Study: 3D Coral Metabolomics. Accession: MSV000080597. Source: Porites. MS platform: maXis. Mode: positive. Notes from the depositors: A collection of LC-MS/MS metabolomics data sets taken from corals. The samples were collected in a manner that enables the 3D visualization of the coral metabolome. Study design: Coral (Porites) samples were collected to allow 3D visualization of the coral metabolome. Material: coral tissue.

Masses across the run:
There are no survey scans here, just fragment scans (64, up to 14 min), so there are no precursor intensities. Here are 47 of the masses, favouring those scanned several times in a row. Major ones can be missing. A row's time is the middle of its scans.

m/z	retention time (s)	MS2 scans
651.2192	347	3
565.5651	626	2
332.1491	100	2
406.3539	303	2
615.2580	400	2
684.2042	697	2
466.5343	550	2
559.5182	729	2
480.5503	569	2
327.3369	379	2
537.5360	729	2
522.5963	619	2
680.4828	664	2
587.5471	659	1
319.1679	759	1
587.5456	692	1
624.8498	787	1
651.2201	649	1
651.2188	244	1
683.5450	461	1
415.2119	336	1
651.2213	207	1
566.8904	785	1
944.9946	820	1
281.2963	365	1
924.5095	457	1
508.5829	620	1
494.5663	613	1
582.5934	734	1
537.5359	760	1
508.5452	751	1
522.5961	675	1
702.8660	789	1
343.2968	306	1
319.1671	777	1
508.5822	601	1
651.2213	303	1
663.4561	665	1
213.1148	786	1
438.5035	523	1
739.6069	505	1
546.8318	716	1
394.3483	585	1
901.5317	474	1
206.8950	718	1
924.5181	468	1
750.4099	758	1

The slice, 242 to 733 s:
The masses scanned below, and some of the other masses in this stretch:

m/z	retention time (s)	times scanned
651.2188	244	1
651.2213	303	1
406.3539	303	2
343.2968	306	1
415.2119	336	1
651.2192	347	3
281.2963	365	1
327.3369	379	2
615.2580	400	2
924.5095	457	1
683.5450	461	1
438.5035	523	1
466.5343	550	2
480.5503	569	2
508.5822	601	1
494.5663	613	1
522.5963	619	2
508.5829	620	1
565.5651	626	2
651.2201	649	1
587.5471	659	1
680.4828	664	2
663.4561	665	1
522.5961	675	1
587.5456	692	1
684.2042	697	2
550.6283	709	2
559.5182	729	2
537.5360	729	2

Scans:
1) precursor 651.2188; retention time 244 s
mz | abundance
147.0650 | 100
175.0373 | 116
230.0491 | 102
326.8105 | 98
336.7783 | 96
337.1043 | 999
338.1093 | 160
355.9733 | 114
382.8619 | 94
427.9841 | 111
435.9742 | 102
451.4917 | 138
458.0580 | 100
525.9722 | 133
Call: [2M+Na]+ of C18H18O5; best candidate, uncertain: Diethylene glycol dibenzoate, O=C(OCCOCCOC(=O)c1ccccc1)c1ccccc1. This ion alone may not settle the call.
Peak assignments: 147.0650 C6H11O4+; 175.0373 C8H8NaO3+

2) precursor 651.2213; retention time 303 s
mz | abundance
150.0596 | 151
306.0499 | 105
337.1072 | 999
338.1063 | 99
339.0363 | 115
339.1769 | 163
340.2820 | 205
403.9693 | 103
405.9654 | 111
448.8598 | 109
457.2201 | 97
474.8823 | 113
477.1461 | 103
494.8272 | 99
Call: Tentative composition C36H36NaO10+. This ion alone may not settle the call.
Peak assignments: 339.0363 C14H11O10+; 477.1461 C34H21O3+

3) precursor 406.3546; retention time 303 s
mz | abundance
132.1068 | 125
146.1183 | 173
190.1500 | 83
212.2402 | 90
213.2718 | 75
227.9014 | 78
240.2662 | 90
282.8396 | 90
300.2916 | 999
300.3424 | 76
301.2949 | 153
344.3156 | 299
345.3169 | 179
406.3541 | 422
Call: Tentative composition C22H48NO5+. A better scan would help confirm this.
Peak assignments: 146.1183 C7H16NO2+; 300.2916 C18H38NO2+; 344.3156 C20H42NO3+; 406.3541 C22H48NO5+ (precursor)
Candidates for C22H47NO5 [M+H]+, with the chance of each: 0.10 CCCCCCCCCCCCN(CCOCCO)CCOCCOCCO; 0.90 none of these

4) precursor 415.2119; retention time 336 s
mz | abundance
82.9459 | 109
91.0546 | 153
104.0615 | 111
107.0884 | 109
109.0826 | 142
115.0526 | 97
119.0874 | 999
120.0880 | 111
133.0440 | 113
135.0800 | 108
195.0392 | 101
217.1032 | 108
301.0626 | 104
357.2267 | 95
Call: Ion formula C24H31O6+; adduct and structure open. A better scan would help confirm this. Some main peaks are unassigned, so the spectrum may be mixed.

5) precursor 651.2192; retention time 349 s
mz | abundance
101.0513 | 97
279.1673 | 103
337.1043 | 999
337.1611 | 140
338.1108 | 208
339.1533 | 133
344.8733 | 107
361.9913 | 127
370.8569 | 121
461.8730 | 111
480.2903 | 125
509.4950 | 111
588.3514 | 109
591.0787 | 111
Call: Tentative composition C36H36NaO10+.

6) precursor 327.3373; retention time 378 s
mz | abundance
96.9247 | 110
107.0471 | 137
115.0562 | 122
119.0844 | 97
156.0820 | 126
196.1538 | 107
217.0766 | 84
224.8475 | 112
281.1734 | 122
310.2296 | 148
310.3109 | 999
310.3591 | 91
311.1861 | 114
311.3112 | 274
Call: Ion C20H43N2O+, likely [M+H]+ of C20H42N2O; structure open. Some main peaks are unassigned, so the spectrum may be mixed.

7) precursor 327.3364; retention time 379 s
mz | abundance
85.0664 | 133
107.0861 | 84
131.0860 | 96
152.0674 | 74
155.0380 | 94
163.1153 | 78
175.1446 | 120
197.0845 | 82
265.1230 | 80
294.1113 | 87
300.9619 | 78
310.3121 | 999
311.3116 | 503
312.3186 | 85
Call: Ion C20H43N2O+, likely [M+H]+ of C20H42N2O; structure open.
Peak assignments: 107.0861 C8H11+; 310.3121 C20H40NO+
Candidates for C20H42N2O [M+H]+, with the chance of each: 0.17 N-(2-aminoethyl)octadecanamide, CCCCCCCCCCCCCCCCCC(=O)NCCN; 0.83 none of these

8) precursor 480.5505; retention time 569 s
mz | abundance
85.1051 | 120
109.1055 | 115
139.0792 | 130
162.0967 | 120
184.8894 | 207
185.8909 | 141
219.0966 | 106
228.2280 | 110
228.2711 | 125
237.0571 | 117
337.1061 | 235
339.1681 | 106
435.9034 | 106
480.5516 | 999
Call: Tentative composition C33H70N+. Some main peaks are unassigned, so the spectrum may be mixed.

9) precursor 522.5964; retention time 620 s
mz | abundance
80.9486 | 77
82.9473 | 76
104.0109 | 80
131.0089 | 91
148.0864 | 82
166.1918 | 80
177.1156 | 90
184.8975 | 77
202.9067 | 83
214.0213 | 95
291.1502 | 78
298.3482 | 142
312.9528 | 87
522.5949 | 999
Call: Tentative composition C36H76N+.

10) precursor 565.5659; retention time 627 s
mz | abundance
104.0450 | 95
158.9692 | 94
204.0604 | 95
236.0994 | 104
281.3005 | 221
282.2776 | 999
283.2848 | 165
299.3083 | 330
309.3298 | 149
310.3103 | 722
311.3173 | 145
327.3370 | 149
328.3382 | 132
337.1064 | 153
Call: Tentative composition C36H73N2O2+.
Peak assignments: 282.2776 C18H36NO+; 310.3103 C20H40NO+; 327.3370 C20H43N2O+
Candidates for C36H72N2O2 [M+H]+, with the chance of each: 0.29 N-[2-(hexadecanoylamino)ethyl]octadecanamide, CCCCCCCCCCCCCCCCCC(=O)NCCNC(=O)CCCCCCCCCCCCCCC; 0.07 N-[4-(hexadecanoylamino)butyl]hexadecanamide, CCCCCCCCCCCCCCCC(=O)NCCCCNC(=O)CCCCCCCCCCCCCCC; 0.64 none of these

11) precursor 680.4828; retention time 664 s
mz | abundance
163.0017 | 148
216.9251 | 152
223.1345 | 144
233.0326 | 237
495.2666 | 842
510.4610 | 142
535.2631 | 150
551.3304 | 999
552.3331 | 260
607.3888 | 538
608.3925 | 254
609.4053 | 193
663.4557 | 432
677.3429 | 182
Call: Tentative composition C42H67NO4P+. A better scan would help confirm this.

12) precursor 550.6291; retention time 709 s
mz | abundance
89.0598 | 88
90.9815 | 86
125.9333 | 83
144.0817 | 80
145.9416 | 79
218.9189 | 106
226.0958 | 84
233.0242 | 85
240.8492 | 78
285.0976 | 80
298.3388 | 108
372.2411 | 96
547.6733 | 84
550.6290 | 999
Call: Tentative composition C38H80N+.

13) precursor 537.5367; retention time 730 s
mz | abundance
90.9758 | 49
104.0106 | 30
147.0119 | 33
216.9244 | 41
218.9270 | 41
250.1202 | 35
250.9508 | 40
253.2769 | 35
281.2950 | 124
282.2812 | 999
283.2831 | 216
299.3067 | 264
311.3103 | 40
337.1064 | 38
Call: Ion C34H69N2O2+, likely [M+H]+ of C34H68N2O2; structure open. A better scan would help confirm this.
Peak assignments: 281.2950 C18H37N2+; 282.2812 C18H36NO+; 299.3067 C18H39N2O+
Candidates for C34H68N2O2 [M+H]+, with the chance of each: 0.15 N-[2-(hexadecanoylamino)ethyl]hexadecanamide, CCCCCCCCCCCCCCCC(=O)NCCNC(=O)CCCCCCCCCCCCCCC; 0.85 none of these

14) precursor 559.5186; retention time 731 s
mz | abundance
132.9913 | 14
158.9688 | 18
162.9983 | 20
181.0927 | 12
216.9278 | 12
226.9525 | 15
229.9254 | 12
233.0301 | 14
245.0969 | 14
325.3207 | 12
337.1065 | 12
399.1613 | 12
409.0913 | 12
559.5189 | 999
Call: Elutes with scan 13, and the two masses fit one molecule, C34H68N2O2, as [M+H]+ there and [M+Na]+ here. So this ion is probably C34H68N2NaO2+.

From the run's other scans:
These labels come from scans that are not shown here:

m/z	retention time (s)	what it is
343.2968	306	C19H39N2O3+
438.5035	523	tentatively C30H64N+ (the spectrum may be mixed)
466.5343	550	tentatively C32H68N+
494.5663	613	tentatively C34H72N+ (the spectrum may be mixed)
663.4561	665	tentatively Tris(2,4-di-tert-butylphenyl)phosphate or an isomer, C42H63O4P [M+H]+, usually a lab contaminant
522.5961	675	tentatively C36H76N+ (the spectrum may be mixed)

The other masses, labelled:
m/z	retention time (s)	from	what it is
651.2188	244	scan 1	tentatively Diethylene glycol dibenzoate, C18H18O5 [2M+Na]+, usually a lab contaminant
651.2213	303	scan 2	tentatively C36H36NaO10+
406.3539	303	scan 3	tentatively C22H48NO5+
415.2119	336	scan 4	probably C24H31O6+ (the spectrum may be mixed)
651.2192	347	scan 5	tentatively C36H36NaO10+
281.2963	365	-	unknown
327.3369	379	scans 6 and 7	probably C20H42N2O [M+H]+ (the spectrum may be mixed)
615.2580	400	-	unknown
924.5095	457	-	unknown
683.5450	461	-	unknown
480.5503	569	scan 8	tentatively C33H70N+ (the spectrum may be mixed)
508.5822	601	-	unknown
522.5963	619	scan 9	tentatively C36H76N+
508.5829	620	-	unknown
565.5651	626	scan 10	tentatively C36H73N2O2+
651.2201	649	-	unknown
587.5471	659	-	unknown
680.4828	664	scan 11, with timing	probably [M+NH4]+ of the molecule that gives 663.4561 (tentatively Tris(2,4-di-tert-butylphenyl)phosphate or an isomer), usually a lab contaminant
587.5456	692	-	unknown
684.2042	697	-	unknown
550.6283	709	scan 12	tentatively C38H80N+
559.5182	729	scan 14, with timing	probably [M+Na]+ of the molecule that gives 537.5360 (C34H68N2O2)
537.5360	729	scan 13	probably C34H68N2O2 [M+H]+

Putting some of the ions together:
- At 665 s, 2 masses probably come from one molecule, tentatively Tris(2,4-di-tert-butylphenyl)phosphate or an isomer (C42H63O4P), usually a lab contaminant: 663.4561 [M+H]+ and 680.4828 [M+NH4]+.
- At 729 s, 2 masses probably come from one molecule, C34H68N2O2: 537.5360 [M+H]+ and 559.5182 [M+Na]+.